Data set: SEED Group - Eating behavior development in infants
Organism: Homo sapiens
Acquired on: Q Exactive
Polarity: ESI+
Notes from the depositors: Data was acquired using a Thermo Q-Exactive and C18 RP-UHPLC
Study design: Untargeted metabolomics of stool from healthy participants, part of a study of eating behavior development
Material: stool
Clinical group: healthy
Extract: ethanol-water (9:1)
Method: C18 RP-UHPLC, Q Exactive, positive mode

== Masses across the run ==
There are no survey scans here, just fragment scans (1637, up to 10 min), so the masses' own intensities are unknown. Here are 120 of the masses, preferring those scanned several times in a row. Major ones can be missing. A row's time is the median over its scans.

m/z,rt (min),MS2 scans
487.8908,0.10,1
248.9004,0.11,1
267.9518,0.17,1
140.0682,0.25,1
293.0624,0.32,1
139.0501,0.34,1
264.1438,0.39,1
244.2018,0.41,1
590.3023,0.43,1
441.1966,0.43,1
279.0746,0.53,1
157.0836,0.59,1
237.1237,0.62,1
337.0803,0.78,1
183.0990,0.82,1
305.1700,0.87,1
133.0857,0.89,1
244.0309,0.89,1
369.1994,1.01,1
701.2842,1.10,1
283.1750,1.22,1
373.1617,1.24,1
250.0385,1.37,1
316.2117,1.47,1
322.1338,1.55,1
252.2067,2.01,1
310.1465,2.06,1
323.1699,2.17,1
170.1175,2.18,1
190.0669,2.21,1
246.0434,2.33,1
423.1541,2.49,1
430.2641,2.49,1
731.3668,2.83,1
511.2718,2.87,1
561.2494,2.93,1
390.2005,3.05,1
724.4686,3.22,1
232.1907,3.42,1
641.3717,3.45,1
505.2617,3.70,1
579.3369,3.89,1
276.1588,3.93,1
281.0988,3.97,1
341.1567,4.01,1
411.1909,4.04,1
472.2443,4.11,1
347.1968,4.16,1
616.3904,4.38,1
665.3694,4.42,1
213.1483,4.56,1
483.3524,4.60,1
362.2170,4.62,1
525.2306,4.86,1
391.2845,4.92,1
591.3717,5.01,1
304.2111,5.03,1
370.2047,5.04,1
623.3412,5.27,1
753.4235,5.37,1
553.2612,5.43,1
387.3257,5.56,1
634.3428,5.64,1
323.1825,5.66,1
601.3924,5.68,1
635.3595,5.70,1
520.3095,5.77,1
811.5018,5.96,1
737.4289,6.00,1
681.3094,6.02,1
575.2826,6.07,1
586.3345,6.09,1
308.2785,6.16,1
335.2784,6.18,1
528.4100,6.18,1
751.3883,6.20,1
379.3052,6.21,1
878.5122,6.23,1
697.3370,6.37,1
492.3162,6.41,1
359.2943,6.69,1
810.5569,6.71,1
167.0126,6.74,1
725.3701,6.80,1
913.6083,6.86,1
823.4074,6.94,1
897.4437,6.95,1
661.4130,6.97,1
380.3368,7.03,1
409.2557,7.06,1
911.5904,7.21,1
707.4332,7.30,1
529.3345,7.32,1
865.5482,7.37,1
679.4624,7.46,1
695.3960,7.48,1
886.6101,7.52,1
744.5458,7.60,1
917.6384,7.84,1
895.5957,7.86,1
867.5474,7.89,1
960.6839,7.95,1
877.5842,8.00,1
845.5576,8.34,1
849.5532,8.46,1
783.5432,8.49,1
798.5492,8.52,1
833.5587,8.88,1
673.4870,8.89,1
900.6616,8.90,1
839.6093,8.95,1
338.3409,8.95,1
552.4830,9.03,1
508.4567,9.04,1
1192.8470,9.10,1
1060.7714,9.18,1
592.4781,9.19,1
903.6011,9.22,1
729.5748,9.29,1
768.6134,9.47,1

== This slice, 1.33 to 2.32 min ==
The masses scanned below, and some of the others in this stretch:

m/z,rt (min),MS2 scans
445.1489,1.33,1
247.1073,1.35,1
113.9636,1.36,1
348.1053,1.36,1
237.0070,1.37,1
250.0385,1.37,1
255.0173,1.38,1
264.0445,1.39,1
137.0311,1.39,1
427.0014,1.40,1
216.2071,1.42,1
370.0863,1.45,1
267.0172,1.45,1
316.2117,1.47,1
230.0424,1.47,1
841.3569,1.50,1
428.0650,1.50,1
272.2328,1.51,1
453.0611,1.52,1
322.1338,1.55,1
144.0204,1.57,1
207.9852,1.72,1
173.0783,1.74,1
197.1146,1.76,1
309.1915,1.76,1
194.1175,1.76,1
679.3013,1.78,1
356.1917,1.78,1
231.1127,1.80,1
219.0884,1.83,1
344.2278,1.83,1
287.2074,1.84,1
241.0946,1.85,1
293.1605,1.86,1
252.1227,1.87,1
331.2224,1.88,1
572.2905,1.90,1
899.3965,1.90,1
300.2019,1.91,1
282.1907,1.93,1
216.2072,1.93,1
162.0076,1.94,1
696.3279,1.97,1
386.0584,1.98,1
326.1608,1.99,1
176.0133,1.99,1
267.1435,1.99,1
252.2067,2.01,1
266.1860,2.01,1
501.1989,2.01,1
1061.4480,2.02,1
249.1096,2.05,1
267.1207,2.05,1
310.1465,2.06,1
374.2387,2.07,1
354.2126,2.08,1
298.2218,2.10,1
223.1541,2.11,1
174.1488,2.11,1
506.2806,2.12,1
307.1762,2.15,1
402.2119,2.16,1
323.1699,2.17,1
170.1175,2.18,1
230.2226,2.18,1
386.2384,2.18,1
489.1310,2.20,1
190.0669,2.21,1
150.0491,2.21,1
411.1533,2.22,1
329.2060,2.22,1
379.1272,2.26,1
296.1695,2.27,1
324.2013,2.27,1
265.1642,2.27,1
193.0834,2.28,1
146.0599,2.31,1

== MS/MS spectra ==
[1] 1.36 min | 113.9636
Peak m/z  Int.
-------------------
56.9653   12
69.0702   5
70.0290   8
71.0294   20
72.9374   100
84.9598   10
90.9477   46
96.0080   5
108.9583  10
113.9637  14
Likely iron adduct ion: FeC2H4NO+. Estimated probability 0.97.

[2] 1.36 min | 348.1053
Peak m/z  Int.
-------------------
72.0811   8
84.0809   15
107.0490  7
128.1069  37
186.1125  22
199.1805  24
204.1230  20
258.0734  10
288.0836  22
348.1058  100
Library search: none. Formula: undetermined. Precursor loses C2H4O2 to 288.0836. Low-mass fragments fit 128.1069 C7H14NO+, 107.0490 C7H7O+, 84.0809 C5H10N+, 72.0811 C4H10N+. Commonly read as 84.0809 (lysine or pipecolate immonium), though other structures fit.

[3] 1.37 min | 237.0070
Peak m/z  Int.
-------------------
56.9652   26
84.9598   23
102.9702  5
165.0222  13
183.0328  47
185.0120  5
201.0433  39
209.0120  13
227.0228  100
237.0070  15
Likely calcium adduct ion: CaC9H9O5+. Estimated probability 0.50.

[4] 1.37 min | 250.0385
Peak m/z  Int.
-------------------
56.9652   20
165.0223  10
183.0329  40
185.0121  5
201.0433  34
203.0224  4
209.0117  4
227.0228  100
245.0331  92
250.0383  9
Reads as metal adduct ion. Estimated probability 0.54.

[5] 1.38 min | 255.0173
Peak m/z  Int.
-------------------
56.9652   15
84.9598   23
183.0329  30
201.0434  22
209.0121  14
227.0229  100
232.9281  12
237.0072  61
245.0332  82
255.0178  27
Likely calcium adduct ion: CaC6H14NO5Cl+. Estimated probability 0.63.

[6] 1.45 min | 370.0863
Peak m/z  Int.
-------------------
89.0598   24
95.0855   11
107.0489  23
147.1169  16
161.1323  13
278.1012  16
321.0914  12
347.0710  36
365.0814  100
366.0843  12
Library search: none. Formula: undetermined. Low-mass fragments fit 161.1323 C12H17+, 147.1169 C11H15+, 107.0489 C7H7O+, 95.0855 C7H11+, 89.0598 C4H9O2+. Commonly read as 89.0598 (polyethylene glycol unit), though other structures fit.

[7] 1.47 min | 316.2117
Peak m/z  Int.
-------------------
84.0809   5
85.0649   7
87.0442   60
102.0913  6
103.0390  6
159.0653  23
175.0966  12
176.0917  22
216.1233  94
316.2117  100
Ion C16H30NO5+, likely [M+H]+ of C16H29NO5; structure open. Estimated probability 0.95.
Fragment ions:
- 316.2117 = C16H30NO5+ precursor
- 216.1233 = C10H18NO4+
- 176.0917 = C7H14NO4+
- 175.0966 = C8H15O4+
- 159.0653 = C7H11O4+
- 103.0390 = C4H7O3+
- 102.0913 = C5H12NO+
- 87.0442 = C4H7O2+
- 85.0649 = C5H9O+
- 84.0809 = C5H10N+
Ranked candidates for C16H29NO5 [M+H]+:
- 0.49 COC(=O)CCC(=O)OCCN1C(C)(C)CC(O)CC1(C)C
- 0.06 C=C(CC(=O)OC)OOCCN1C(C)(C)CC(O)CC1(C)C
- 0.03 COC(=O)CCC(=O)OCCN1C(C)(C)CCC(O)C1(C)C
- 0.42 not listed

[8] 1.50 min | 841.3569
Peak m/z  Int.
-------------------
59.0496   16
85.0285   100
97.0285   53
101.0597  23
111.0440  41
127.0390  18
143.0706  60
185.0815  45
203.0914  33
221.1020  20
Best ion formula, uncertain: C38H54N6NaO14+. This ion alone may not settle the call. Estimated probability 0.66.
Fragment ions:
- 221.1020 = C9H17O6+
- 203.0914 = C9H15O5+
- 143.0706 = C7H11O3+
- 127.0390 = C6H7O3+
- 111.0440 = C6H7O2+
- 101.0597 = C5H9O2+
- 97.0285 = C5H5O2+
- 85.0285 = C4H5O2+
- 59.0496 = C3H7O+

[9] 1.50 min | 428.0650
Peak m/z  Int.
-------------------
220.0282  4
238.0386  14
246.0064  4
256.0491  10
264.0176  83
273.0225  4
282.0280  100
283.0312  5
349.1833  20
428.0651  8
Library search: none. Tentative formulas, best first: C17H18NO10S+, score 0.64. Assuming C17H18NO10S+: assigned ions: 282.0280 C8H12NO8S+, 273.0225 C14H9O4S+, 264.0176 C8H10NO7S+, 246.0064 C8H8NO6S+, 238.0386 C7H12NO6S+, 220.0282 C7H10NO5S+.

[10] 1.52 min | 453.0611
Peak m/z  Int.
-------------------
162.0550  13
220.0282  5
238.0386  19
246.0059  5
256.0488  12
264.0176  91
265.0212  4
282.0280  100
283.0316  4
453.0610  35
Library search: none. Tentative formulas, best first: C18H17N2O10S+, score 0.20.

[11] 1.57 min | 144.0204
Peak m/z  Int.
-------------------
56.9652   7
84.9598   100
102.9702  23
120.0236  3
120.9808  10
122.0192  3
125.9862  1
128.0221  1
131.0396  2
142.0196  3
Reads as inorganic or metal-containing ion. Estimated probability 0.80.

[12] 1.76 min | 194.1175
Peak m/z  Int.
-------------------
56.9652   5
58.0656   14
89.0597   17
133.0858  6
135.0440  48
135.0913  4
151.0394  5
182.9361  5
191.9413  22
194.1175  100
The ion is C11H16NO2+. Estimated probability 0.99.
Fragment ions:
- 194.1175 = C11H16NO2+ precursor
- 135.0440 = C8H7O2+ (loss of C3H9N)
- 58.0656 = C3H8N+
Ranked candidates for C11H16NO2 [M]+:
- 0.27 (4-carboxyphenyl)methyl-trimethylazanium, C[N+](C)(C)Cc1ccc(C(=O)O)cc1
- 0.73 not listed

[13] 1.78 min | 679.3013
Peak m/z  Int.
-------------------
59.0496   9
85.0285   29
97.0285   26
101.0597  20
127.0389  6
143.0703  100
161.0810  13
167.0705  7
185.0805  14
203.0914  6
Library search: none. Tentative formulas, best first: C27H51O19+, score 0.78. The first would be C27H50O19 as [M+H]+. Assuming C27H51O19+: assigned product ions: 203.0914 C9H15O5+, 185.0805 C9H13O4+, 167.0705 C9H11O3+, 161.0810 C7H13O4+, 143.0703 C7H11O3+, 127.0389 C6H7O3+, 101.0597 C5H9O2+, 97.0285 C5H5O2+, 85.0285 C4H5O2+, 59.0496 C3H7O+.

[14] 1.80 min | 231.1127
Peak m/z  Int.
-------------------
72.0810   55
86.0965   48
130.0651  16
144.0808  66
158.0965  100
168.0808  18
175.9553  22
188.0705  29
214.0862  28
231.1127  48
[M+H]+ of C13H14N2O2. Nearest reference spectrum Tetrahydroharman-3-carboxylic acid, c1cccc2[nH]c3c(c12)CC(C(=O)O)NC3C; the fit is partial, so an isomer is as likely. (Harmala alkaloids).
Fragment ions:
- 231.1127 = C13H15N2O2+ precursor
- 214.0862 = C13H12NO2+ (loss of NH3)
- 188.0705 = C11H10NO2+ (loss of C2H5N)
- 168.0808 = C12H10N+ (loss of CH5NO2)
- 158.0965 = C11H12N+ (loss of C2H3NO2)
- 144.0808 = C10H10N+ (loss of C3H5NO2)
- 130.0651 = C9H8N+

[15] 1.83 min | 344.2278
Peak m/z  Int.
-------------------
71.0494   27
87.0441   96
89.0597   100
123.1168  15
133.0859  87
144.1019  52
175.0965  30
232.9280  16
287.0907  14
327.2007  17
The ion is C14H34NO8+. Estimated probability 0.99.
Fragment ions:
- 327.2007 = C14H31O8+ (loss of NH3)
- 175.0965 = C8H15O4+
- 123.1168 = C9H15+
- 89.0597 = C4H9O2+
- 87.0441 = C4H7O2+
- 71.0494 = C4H7O+

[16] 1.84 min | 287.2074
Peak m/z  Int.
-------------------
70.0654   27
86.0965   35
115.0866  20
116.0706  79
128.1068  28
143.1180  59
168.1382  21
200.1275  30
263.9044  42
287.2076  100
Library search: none. Formula: undetermined. Low-mass fragments fit 168.1382 C10H18NO+, 143.1180 C7H15N2O+, 128.1068 C7H14NO+, 116.0706 C5H10NO2+, 115.0866 C5H11N2O+, 86.0965 C5H12N+, 70.0654 C4H8N+. Commonly read as 86.0965 (leucine or isoleucine immonium), 70.0654 (proline immonium), though other structures fit.

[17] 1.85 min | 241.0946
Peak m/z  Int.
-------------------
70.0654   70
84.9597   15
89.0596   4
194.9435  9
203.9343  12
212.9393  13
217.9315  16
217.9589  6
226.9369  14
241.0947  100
Best ion formula, uncertain: C12H14N2NaO2+. This ion alone may not settle the call.

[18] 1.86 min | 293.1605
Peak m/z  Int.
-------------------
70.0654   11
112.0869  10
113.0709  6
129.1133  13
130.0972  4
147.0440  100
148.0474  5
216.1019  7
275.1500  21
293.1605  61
[M+H]+ of C14H20N4O3; a weak lead is N=C(N)NCC(O)CCNC(=O)C=Cc1ccc(O)cc1 or something close to it. Estimated probability 0.51. Likely class: Cinnamic acids and derivatives.
Fragment ions:
- 293.1605 = C14H21N4O3+ precursor
- 275.1500 = C14H19N4O2+ (loss of H2O)
- 216.1019 = C13H14NO2+ (loss of CH7N3O)
- 147.0440 = C9H7O2+
- 130.0972 = C5H12N3O+
- 129.1133 = C5H13N4+
- 113.0709 = C5H9N2O+
- 112.0869 = C5H10N3+
- 70.0654 = C4H8N+
Ranked candidates for C14H20N4O3 [M+H]+:
- 0.34 N=C(N)NCC(O)CCNC(=O)C=Cc1ccc(O)cc1
- 0.16 NC(N)=NCCC(O)CNC(=O)C=Cc1ccc(O)cc1
- 0.50 not listed

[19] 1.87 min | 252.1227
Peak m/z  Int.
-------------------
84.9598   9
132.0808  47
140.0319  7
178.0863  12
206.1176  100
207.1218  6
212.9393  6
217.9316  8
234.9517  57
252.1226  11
Ion C13H18NO4+, likely [M+H]+ of C13H17NO4; structure open. Estimated probability 0.94. Likely class: Carboxylic acids and derivatives.
Fragment ions:
- 252.1226 = C13H18NO4+ precursor
- 206.1176 = C12H16NO2+ (loss of CH2O2)
- 178.0863 = C10H12NO2+ (loss of C3H6O2)
- 132.0808 = C9H10N+

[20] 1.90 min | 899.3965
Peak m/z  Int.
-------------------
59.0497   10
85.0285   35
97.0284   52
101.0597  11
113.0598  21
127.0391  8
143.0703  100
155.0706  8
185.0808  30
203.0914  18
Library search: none. Formula: undetermined. Low-mass fragments fit 155.0706 C8H11O3+, 143.0703 C7H11O3+, 127.0391 C6H7O3+, 113.0598 C6H9O2+, 101.0597 C5H9O2+, 97.0284 C5H5O2+, 85.0285 C4H5O2+, 59.0497 C3H7O+.

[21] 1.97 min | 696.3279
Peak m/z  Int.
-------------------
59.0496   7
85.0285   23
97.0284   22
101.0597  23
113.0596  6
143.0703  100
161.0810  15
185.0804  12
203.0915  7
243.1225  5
Best ion formula, uncertain: C27H54NO19+. Estimated probability 0.67.
Fragment ions:
- 243.1225 = C12H19O5+
- 203.0915 = C9H15O5+
- 185.0804 = C9H13O4+
- 161.0810 = C7H13O4+
- 143.0703 = C7H11O3+
- 113.0596 = C6H9O2+
- 101.0597 = C5H9O2+
- 97.0284 = C5H5O2+
- 85.0285 = C4H5O2+
- 59.0496 = C3H7O+

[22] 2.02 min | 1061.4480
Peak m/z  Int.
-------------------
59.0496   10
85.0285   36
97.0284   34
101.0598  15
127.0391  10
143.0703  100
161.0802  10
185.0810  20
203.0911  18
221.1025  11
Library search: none. Formula: undetermined. Low-mass fragments fit 143.0703 C7H11O3+, 127.0391 C6H7O3+, 101.0598 C5H9O2+, 97.0284 C5H5O2+, 85.0285 C4H5O2+, 59.0496 C3H7O+.

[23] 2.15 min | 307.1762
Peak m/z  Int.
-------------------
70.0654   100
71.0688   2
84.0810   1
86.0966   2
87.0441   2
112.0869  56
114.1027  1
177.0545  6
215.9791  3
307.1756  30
Best ion formula, uncertain: C15H23N4O3+. This ion alone may not settle the call. Estimated probability 0.57.
Fragment ions:
- 307.1756 = C15H23N4O3+ precursor
- 177.0545 = C10H9O3+
- 112.0869 = C5H10N3+
- 70.0654 = C4H8N+

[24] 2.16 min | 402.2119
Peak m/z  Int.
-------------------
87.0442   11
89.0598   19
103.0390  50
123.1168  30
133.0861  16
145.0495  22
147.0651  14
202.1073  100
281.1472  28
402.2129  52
Ion C19H32NO8+, likely [M+H]+ of C19H31NO8; structure open. Estimated probability 0.88.
Fragment ions:
- 402.2129 = C19H32NO8+ precursor
- 202.1073 = C9H16NO4+
- 147.0651 = C6H11O4+
- 145.0495 = C6H9O4+
- 123.1168 = C9H15+
- 103.0390 = C4H7O3+
- 89.0598 = C4H9O2+
- 87.0442 = C4H7O2+
Ranked candidates for C19H31NO8 [M+H]+:
- 0.22 CC1(C)CC(OC(=O)CCC(=O)O)CC(C)(C)N1CCOC(=O)CCC(=O)O (in silico)
- 0.78 not listed

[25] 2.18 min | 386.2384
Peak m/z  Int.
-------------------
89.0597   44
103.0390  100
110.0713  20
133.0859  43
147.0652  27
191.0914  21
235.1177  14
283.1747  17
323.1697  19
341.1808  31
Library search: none. Tentative formulas, best first: C16H36NO9+, score 0.29. Precursor loses C2H7N to 341.1808. Low-mass fragments fit 110.0713 C5H8N3+, 103.0390 C4H7O3+, 89.0597 C4H9O2+. Commonly read as 110.0713 (histidine immonium), 89.0597 (polyethylene glycol unit), though other structures fit.

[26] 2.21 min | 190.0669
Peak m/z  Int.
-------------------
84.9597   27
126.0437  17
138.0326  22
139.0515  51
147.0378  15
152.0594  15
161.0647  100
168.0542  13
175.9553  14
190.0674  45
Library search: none. Formula: undetermined.

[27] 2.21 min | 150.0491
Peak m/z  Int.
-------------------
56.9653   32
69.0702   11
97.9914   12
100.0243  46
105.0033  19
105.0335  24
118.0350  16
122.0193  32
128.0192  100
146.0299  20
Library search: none. Formula: undetermined.

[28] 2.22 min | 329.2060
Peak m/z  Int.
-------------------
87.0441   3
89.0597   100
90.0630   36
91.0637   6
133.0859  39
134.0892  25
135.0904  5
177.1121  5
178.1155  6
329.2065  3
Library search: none. Formula: undetermined. Low-mass fragments fit 89.0597 C4H9O2+. Commonly read as 89.0597 (polyethylene glycol unit), though other structures fit.

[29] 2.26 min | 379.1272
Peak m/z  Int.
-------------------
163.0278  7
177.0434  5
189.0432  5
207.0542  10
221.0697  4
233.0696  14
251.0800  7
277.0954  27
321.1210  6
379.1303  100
Reads as metal adduct ion. Estimated probability 0.53.

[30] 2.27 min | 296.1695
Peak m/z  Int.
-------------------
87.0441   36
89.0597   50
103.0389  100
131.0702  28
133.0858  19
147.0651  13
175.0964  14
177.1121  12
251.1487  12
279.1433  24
[M+NH4]+ of C12H22O7; best candidate, uncertain: 1,4,7,10,13,16-hexaoxacyclooctadecan-2-one, O=C1COCCOCCOCCOCCOCCO1. Estimated probability 0.66.
Fragment ions:
- 279.1433 = C12H23O7+ (loss of NH3)
- 251.1487 = C11H23O6+ (loss of CH3NO)
- 177.1121 = C8H17O4+
- 175.0964 = C8H15O4+
- 147.0651 = C6H11O4+
- 131.0702 = C6H11O3+
- 103.0389 = C4H7O3+
- 89.0597 = C4H9O2+
- 87.0441 = C4H7O2+
Ranked candidates for C12H22O7 [M+NH4]+:
- 0.66 1,4,7,10,13,16-hexaoxacyclooctadecan-2-one, O=C1COCCOCCOCCOCCOCCO1
- 0.34 not listed

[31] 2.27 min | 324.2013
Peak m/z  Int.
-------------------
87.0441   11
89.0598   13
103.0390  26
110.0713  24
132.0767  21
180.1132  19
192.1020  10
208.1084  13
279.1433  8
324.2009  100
Best ion formula, uncertain: C14H30NO7+. This ion alone may not settle the call. Estimated probability 0.53.
Fragment ions:
- 324.2009 = C14H30NO7+ precursor
- 279.1433 = C12H23O7+ (loss of C2H7N)
- 192.1020 = C11H14NO2+
- 103.0390 = C4H7O3+
- 89.0598 = C4H9O2+
- 87.0441 = C4H7O2+

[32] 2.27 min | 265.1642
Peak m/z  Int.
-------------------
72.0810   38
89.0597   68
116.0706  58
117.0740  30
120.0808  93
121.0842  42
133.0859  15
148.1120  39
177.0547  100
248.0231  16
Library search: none. Formula: undetermined. Low-mass fragments fit 148.1120 C10H14N+, 120.0808 C8H10N+, 116.0706 C5H10NO2+, 89.0597 C4H9O2+, 72.0810 C4H10N+. Commonly read as 120.0808 (phenylalanine immonium), 89.0597 (polyethylene glycol unit), though other structures fit.

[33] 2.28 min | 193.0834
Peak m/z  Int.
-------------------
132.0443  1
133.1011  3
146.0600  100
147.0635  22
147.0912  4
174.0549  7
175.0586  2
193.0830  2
The ion is C9H14NaO3+. This ion alone may not settle the call. Some main peaks are unassigned, so the spectrum may be mixed.

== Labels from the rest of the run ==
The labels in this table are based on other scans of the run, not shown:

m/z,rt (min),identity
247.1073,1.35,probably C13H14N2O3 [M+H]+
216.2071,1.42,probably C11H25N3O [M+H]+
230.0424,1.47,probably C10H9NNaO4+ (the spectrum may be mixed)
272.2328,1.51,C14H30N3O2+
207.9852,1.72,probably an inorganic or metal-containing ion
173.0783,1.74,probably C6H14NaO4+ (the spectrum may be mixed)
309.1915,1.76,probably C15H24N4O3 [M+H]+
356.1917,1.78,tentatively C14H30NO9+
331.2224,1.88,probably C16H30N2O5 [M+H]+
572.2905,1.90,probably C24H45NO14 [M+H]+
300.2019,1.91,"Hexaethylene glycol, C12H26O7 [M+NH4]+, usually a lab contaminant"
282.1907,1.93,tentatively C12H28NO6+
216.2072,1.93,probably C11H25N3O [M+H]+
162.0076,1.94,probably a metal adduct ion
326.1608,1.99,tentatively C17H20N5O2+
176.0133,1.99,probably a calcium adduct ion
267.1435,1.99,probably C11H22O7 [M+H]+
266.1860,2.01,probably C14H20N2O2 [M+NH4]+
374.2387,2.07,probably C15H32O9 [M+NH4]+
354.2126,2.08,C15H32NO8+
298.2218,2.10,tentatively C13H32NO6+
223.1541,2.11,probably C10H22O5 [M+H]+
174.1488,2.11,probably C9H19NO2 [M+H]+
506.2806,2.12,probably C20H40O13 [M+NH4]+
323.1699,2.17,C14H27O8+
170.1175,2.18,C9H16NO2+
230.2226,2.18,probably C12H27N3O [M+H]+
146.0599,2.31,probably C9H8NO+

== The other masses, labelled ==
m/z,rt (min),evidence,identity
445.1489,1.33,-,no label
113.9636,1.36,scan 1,probably an iron adduct ion
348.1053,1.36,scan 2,no label
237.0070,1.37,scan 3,probably a calcium adduct ion
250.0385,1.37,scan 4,probably a metal adduct ion
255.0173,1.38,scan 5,probably a calcium adduct ion
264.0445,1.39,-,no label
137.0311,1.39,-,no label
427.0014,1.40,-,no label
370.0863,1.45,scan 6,no label
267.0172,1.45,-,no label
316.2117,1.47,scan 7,probably C16H29NO5 [M+H]+
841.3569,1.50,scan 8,tentatively C38H54N6NaO14+
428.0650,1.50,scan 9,no label
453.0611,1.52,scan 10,no label
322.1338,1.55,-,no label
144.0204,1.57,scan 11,probably an inorganic or metal-containing ion
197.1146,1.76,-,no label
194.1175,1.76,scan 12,C11H16NO2+
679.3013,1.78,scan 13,no label
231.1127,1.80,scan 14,"tentatively Tetrahydroharman-3-carboxylic acid or an isomer, C13H14N2O2 [M+H]+"
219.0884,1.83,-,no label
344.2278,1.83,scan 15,C14H34NO8+
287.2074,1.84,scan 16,no label
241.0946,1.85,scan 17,tentatively C12H14N2NaO2+
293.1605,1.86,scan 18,"tentatively N=C(N)NCC(O)CCNC(=O)C=Cc1ccc(O)cc1 or an isomer, C14H20N4O3 [M+H]+"
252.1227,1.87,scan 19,probably C13H17NO4 [M+H]+
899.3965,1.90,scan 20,no label
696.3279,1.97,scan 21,tentatively C27H54NO19+
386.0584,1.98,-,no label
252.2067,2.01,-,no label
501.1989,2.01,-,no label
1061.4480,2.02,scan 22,no label
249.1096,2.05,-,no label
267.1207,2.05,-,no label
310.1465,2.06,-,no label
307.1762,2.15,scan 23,tentatively C15H23N4O3+
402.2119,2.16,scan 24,probably C19H31NO8 [M+H]+
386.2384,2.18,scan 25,no label
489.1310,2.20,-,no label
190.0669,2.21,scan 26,no label
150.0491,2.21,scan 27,no label
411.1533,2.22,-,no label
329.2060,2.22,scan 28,no label
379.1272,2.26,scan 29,probably a metal adduct ion
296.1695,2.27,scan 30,"tentatively 1,4,7,10,13,16-hexaoxacyclooctadecan-2-one, C12H22O7 [M+NH4]+, usually a lab contaminant"
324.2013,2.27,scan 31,tentatively C14H30NO7+
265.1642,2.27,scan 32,no label
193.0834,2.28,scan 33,probably C9H14NaO3+ (the spectrum may be mixed)